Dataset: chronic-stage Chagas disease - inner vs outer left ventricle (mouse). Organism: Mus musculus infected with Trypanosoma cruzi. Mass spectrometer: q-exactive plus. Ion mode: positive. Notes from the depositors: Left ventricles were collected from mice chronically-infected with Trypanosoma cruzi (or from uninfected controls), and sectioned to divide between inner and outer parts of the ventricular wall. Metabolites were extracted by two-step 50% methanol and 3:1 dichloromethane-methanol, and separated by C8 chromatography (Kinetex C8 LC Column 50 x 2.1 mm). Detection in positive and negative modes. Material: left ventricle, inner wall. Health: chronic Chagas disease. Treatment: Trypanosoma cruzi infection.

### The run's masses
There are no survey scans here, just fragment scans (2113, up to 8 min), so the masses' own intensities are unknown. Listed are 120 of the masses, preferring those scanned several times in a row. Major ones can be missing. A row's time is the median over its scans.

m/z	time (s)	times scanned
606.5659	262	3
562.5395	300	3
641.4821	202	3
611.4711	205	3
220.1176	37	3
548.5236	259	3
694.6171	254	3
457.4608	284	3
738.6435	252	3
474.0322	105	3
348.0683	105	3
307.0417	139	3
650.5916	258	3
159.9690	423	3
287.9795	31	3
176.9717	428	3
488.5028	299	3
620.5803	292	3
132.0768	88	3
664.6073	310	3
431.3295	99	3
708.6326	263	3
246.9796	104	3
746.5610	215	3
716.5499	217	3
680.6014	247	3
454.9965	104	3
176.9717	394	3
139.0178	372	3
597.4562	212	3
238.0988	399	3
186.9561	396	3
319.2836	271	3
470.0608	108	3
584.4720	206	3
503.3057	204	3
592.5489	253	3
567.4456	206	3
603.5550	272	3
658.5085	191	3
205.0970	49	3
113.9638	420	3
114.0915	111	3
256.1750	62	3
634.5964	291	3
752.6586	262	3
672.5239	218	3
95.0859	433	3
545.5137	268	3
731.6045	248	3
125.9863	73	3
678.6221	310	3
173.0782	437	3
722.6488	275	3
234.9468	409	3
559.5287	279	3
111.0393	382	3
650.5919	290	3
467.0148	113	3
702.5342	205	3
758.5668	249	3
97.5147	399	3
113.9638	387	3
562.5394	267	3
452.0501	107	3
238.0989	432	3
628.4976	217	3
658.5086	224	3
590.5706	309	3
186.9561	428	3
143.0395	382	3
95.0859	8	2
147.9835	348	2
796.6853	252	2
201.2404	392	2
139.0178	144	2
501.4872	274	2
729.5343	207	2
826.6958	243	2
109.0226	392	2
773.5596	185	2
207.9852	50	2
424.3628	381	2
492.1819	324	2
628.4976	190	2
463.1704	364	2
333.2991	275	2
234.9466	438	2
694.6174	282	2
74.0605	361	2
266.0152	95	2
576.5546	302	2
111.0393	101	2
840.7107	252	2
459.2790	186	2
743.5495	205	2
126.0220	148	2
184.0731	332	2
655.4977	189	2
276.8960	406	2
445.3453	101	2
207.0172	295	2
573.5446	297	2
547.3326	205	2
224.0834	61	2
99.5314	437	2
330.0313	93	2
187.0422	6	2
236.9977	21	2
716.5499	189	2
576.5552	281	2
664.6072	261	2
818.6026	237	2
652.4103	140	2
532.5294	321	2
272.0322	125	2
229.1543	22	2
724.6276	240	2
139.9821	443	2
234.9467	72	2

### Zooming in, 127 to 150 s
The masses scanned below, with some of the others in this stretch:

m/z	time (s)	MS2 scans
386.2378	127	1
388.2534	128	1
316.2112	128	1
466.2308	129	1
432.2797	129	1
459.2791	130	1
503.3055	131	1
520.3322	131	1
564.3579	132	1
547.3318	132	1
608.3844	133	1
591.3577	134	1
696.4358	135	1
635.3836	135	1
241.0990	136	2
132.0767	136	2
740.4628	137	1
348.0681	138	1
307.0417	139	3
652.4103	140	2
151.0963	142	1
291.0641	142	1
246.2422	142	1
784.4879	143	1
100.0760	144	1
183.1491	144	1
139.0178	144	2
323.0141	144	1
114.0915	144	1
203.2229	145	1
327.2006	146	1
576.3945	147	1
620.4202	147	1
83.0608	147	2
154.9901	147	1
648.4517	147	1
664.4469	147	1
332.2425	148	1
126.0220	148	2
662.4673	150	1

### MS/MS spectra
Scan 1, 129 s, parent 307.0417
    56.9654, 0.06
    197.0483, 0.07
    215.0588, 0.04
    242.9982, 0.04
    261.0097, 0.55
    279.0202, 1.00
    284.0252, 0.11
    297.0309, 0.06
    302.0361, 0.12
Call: Likely metal adduct ion.

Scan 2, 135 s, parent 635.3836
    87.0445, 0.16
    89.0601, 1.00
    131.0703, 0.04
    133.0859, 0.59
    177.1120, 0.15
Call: Likely HO-PEG14-OH, OCCOCCOCCOCCOCCOCCOCCOCCOCCOCCOCCOCCOCCOCCO (C28H58O15, [M+H]+). Likely class: Organooxygen compounds.
Peak formulas, by exact mass: 131.0703 C6H11O3+ | 89.0601 C4H9O2+ | 87.0445 C4H7O2+
Possible structures for C28H58O15 [M+H]+ (probability): HO-PEG14-OH, OCCOCCOCCOCCOCCOCCOCCOCCOCCOCCOCCOCCOCCOCCO (0.83) | not listed (0.17)

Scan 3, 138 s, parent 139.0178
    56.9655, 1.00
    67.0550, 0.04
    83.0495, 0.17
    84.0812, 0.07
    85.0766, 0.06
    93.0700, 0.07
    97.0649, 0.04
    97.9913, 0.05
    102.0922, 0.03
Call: No confident formula. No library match.

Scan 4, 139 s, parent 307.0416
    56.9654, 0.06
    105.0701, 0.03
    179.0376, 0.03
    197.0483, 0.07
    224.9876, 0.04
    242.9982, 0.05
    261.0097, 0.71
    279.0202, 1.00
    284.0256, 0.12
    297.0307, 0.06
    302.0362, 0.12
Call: Likely metal adduct ion.

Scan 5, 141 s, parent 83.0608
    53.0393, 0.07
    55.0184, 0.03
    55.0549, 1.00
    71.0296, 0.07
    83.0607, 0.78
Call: By mass alone: 55.0549 C4H7+, 53.0393 C4H5+. No confident formula. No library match.

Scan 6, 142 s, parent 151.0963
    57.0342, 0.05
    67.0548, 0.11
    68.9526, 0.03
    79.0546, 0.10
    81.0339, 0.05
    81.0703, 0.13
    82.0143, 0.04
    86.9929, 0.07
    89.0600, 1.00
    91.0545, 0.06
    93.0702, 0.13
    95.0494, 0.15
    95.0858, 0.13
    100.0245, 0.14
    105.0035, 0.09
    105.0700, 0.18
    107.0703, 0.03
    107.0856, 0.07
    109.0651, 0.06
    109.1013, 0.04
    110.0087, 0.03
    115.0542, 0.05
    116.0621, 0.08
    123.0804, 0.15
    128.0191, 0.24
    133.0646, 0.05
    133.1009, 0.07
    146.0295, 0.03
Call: Tentatively Triethylene glycol, OCCOCCOCCO or a related isomer (C6H14O4, [M+H]+).

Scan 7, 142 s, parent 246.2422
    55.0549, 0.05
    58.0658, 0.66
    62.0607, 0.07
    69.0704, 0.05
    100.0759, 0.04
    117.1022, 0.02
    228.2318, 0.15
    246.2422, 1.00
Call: Ion C14H32NO2+, likely [M+H]+ of C14H31NO2; structure open.
Peak formulas, by exact mass: 246.2422 C14H32NO2+ (precursor) | 228.2318 C14H30NO+ (loss of H2O) | 100.0759 C5H10NO+ | 69.0704 C5H9+ | 62.0607 C2H8NO+ (loss of C12H24O) | 58.0658 C3H8N+ (loss of C11H24O2) | 55.0549 C4H7+
Possible structures for C14H31NO2 [M+H]+ (probability): 2-hydroxy-N,N-dimethyldodecan-1-amine oxide, CCCCCCCCCCC(O)C[N+](C)(C)[O-] (0.21) | not listed (0.79)

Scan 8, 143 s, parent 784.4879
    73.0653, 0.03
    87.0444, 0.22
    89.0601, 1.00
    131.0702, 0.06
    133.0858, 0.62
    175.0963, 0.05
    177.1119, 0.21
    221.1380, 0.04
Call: Likely HO-PEG17-OH, OCCOCCOCCOCCOCCOCCOCCOCCOCCOCCOCCOCCOCCOCCOCCOCCOCCO (C34H70O18, [M+NH4]+). Likely class: Organooxygen compounds.
Peak formulas, by exact mass: 175.0963 C8H15O4+ | 131.0702 C6H11O3+ | 89.0601 C4H9O2+ | 87.0444 C4H7O2+
Possible structures for C34H70O18 [M+NH4]+ (probability): HO-PEG17-OH, OCCOCCOCCOCCOCCOCCOCCOCCOCCOCCOCCOCCOCCOCCOCCOCCOCCO (0.87) | not listed (0.13)

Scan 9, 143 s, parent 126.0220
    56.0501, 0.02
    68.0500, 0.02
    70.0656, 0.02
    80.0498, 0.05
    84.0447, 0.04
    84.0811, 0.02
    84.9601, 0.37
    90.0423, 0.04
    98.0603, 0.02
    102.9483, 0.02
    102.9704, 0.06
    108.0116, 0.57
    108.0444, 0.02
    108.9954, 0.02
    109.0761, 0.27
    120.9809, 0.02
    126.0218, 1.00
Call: [M+H]+ of C2H7NO3S; best candidate, uncertain: Taurine, NCCS(=O)(=O)O.

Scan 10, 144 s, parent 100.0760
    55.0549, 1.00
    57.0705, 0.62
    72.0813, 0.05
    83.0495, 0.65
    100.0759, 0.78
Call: Composition C5H10NO+; not identified further.
Peak formulas, by exact mass: 100.0759 C5H10NO+ (precursor) | 83.0495 C5H7O+ (loss of NH3) | 72.0813 C4H10N+ (loss of CO) | 57.0705 C4H9+ (loss of HNCO) | 55.0549 C4H7+ (loss of CH3NO)

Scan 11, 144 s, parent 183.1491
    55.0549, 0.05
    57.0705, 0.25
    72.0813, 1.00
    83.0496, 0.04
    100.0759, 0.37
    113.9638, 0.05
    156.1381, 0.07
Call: Composition C10H19N2O+; not identified further.
Peak formulas, by exact mass: 156.1381 C9H18NO+ (loss of HCN) | 100.0759 C5H10NO+ (loss of C5H9N) | 83.0496 C5H7O+ (loss of C5H12N2) | 72.0813 C4H10N+ (loss of C6H9NO) | 57.0705 C4H9+ (loss of C6H10N2O) | 55.0549 C4H7+ (loss of C6H12N2O)

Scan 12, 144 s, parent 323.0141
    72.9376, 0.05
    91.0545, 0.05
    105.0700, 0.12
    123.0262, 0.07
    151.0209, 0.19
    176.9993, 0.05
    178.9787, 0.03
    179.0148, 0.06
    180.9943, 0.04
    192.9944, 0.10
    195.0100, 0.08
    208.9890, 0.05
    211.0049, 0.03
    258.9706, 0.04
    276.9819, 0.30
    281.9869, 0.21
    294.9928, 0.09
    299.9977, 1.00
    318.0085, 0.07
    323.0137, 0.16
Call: Probably not a sample metabolite as such: iron adduct ion, FeC12H15N2O3S+.

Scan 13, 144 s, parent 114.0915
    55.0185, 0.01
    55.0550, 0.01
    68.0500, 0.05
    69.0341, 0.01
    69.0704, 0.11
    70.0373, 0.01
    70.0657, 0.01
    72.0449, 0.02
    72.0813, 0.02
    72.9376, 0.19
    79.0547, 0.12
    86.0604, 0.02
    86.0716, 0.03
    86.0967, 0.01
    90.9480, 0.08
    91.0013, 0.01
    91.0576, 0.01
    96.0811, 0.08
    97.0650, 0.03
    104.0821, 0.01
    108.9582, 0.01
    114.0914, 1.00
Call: Ion C6H12NO+, likely [M+H]+ of C6H11NO; structure open.
Peak formulas, by exact mass: 114.0914 C6H12NO+ (precursor) | 97.0650 C6H9O+ (loss of NH3) | 96.0811 C6H10N+ (loss of H2O) | 86.0967 C5H12N+ (loss of CO) | 86.0604 C4H8NO+ (loss of C2H4) | 79.0547 C6H7+ (loss of H2O + NH3) | 72.0813 C4H10N+ (loss of C2H2O) | 72.0449 C3H6NO+ (loss of C3H6) | 70.0657 C4H8N+ (loss of C2H4O) | 69.0704 C5H9+ (loss of CH3NO) | 69.0341 C4H5O+ (loss of C2H7N) | 68.0500 C4H6N+ (loss of C2H6O) | 55.0550 C4H7+ (loss of C2H5NO) | 55.0185 C3H3O+ (loss of C3H9N)
Possible structures for C6H11NO [M+H]+ (probability): Caprolactam, OC1=NCCCCC1 (0.42) | cyclopentanecarboxamide, NC(=O)C1CCCC1 (0.03) | 2-hydroxyhexanenitrile, CCCCC(O)C#N (0.03) | not listed (0.52)

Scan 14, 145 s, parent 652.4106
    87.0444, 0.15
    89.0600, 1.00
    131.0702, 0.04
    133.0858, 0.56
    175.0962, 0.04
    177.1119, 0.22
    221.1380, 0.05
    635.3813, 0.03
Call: Appears at about the same time as scan 2, and together they fit one molecule, C28H58O15, as [M+H]+ there and [M+NH4]+ here. Level 3: C28H58O15 | [M+NH4]+ | HO-PEG14-OH or isomer | OCCOCCOCCOCCOCCOCCOCCOCCOCCOCCOCCOCCOCCOCCO.
Peak formulas, by exact mass: 221.1380 C10H21O5+ | 175.0962 C8H15O4+ | 131.0702 C6H11O3+ | 89.0600 C4H9O2+ | 87.0444 C4H7O2+

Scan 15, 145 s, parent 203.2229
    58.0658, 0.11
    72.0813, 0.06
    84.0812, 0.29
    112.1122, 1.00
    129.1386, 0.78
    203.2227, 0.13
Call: Composition C10H27N4+; not identified further. Likely class: Organonitrogen compounds.
Peak formulas, by exact mass: 203.2227 C10H27N4+ (precursor) | 129.1386 C7H17N2+ (loss of C3H10N2) | 84.0812 C5H10N+ | 72.0813 C4H10N+ (loss of C6H17N3) | 58.0658 C3H8N+ (loss of C7H19N3)

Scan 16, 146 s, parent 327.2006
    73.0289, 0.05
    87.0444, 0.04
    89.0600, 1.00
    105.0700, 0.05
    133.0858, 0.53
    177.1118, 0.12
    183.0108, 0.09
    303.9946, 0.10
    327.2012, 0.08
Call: Composition C14H31O8+; not identified further. Likely class: Organooxygen compounds. May be an in-source fragment.
Peak formulas, by exact mass: 327.2012 C14H31O8+ (precursor) | 105.0700 C8H9+ | 89.0600 C4H9O2+ | 73.0289 C3H5O2+

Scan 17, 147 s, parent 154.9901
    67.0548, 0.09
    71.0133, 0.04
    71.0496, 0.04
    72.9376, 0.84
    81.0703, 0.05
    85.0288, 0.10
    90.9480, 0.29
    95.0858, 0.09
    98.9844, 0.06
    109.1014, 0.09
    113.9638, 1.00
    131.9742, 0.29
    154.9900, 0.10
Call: Likely inorganic or metal-containing ion.

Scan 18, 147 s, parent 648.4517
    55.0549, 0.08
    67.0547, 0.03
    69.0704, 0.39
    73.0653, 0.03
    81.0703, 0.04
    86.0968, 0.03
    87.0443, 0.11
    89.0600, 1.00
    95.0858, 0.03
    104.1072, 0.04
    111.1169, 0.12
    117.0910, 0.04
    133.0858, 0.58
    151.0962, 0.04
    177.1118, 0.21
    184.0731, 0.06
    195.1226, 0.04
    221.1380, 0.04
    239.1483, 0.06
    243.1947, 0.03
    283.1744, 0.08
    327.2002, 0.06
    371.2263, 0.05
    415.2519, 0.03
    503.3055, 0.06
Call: Ion C30H66NO13+, likely [M+NH4]+ of C30H62O13; structure open. Likely class: Organooxygen compounds.
Peak formulas, by exact mass: 503.3055 C22H47O12+ (loss of C8H19NO) | 283.1744 C12H27O7+ | 239.1483 C10H23O6+ | 221.1380 C10H21O5+ | 195.1226 C8H19O5+ | 111.1169 C8H15+ | 89.0600 C4H9O2+ | 87.0443 C4H7O2+ | 69.0704 C5H9+ | 55.0549 C4H7+
Possible structures for C30H62O13 [M+NH4]+ (probability): CCCCCCC(O)COCCOCCOCCOCCOCCOCCOCCOCCOCCOCCOCCO (in silico) (0.09) | OCCCCCCCCOCCOCCOCCOCCOCCOCCOCCOCCOCCOCCOCCO (in silico) (0.04) | not listed (0.87)

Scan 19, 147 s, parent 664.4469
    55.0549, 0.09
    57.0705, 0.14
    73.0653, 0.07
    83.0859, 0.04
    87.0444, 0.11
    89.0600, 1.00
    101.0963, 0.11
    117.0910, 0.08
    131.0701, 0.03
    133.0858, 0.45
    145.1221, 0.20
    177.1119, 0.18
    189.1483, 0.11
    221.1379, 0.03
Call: Ion C30H66NO14+, likely [M+NH4]+ of C30H62O14; structure open. Likely class: Organooxygen compounds.
Peak formulas, by exact mass: 189.1483 C10H21O3+ | 145.1221 C8H17O2+ | 117.0910 C6H13O2+ | 101.0963 C6H13O+ | 89.0600 C4H9O2+ | 87.0444 C4H7O2+ | 73.0653 C4H9O+ | 57.0705 C4H9+ | 55.0549 C4H7+
Possible structures for C30H62O14 [M+NH4]+ (probability): CCCCOCCOCCOCCOCCOCCOCCOCCOCCOCCOCCOCCOCCOCCO (in silico) (0.19) | CC(C)COCCOCCOCCOCCOCCOCCOCCOCCOCCOCCOCCOCCOCCO (0.05) | not listed (0.76)

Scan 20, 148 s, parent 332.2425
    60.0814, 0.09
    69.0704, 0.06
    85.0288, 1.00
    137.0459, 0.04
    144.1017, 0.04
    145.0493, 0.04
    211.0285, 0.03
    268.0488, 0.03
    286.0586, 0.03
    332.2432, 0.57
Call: Level 3: CAR 10:0;O | C17H33NO5 | [M+H]+. Only the carbons, unsaturation and extra oxygens of the chain are known.
Peak formulas, by exact mass: 332.2432 C17H34NO5+ (precursor) | 145.0493 C6H9O4+ (loss of C11H25NO) | 85.0288 C4H5O2+ | 69.0704 C5H9+ | 60.0814 C3H10N+

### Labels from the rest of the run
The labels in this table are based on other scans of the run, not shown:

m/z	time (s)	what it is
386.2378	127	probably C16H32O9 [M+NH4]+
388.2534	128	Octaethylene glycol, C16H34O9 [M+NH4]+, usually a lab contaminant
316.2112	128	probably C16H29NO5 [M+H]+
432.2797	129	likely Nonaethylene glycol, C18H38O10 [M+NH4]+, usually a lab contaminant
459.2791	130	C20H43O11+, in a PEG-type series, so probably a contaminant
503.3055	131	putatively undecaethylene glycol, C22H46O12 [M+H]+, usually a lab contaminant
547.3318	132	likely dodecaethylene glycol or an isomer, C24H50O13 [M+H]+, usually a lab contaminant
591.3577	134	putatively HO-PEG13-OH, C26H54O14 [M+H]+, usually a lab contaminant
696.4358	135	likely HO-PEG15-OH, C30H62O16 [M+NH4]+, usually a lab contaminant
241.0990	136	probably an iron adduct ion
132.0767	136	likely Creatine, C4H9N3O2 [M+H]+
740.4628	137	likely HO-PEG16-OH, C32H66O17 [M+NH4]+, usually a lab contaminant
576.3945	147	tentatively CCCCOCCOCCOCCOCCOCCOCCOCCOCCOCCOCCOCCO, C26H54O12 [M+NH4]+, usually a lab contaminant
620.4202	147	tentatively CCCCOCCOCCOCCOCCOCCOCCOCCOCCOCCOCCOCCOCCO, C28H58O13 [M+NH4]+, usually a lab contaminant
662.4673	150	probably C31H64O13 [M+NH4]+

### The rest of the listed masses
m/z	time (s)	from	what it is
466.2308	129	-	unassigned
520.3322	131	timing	probably [M+NH4]+ of the molecule that gives 503.3055 (putatively undecaethylene glycol), usually a lab contaminant
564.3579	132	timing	probably [M+NH4]+ of the molecule that gives 547.3318 (likely dodecaethylene glycol or an isomer), usually a lab contaminant
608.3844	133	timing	probably [M+NH4]+ of the molecule that gives 591.3577 (putatively HO-PEG13-OH), usually a lab contaminant
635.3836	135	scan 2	likely HO-PEG14-OH, C28H58O15 [M+H]+, usually a lab contaminant
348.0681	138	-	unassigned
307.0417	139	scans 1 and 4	probably a metal adduct ion
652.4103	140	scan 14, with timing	probably [M+NH4]+ of the molecule that gives 635.3836 (likely HO-PEG14-OH), usually a lab contaminant
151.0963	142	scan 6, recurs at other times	tentatively Triethylene glycol or an isomer, C6H14O4 [M+H]+, usually a lab contaminant (perhaps background, or a peak's tail)
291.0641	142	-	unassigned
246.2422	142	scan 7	probably C14H31NO2 [M+H]+
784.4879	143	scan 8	likely HO-PEG17-OH, C34H70O18 [M+NH4]+, usually a lab contaminant
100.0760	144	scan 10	C5H10NO+
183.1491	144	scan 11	C10H19N2O+
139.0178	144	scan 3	unassigned
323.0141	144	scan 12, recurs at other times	probably an iron adduct ion (perhaps background, or a peak's tail)
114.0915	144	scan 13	probably C6H11NO [M+H]+
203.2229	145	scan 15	C10H27N4+
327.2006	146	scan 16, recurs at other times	C14H31O8+ (perhaps background, or a peak's tail)
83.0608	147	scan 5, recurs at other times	unassigned (perhaps background, or a peak's tail)
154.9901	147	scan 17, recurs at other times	probably an inorganic or metal-containing ion (perhaps background, or a peak's tail)
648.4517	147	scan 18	probably C30H62O13 [M+NH4]+, in a PEG-type series, so probably a contaminant
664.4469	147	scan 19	probably C30H62O14 [M+NH4]+
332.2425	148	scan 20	CAR 10:0;O, C17H33NO5 [M+H]+
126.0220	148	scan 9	tentatively Taurine, C2H7NO3S [M+H]+

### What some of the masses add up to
- At 131 s, 2 masses probably come from one molecule, putatively undecaethylene glycol (C22H46O12), usually a lab contaminant: 503.3055 [M+H]+ and 520.3322 [M+NH4]+.
- At 132 s, 2 masses probably come from one molecule, likely dodecaethylene glycol or an isomer (C24H50O13), usually a lab contaminant: 547.3318 [M+H]+ and 564.3579 [M+NH4]+.
- At 134 s, 2 masses probably come from one molecule, putatively HO-PEG13-OH (C26H54O14), usually a lab contaminant: 591.3577 [M+H]+ and 608.3844 [M+NH4]+.
- At 135 s, 2 masses probably come from one molecule, likely HO-PEG14-OH (C28H58O15), usually a lab contaminant: 635.3836 [M+H]+ and 652.4103 [M+NH4]+.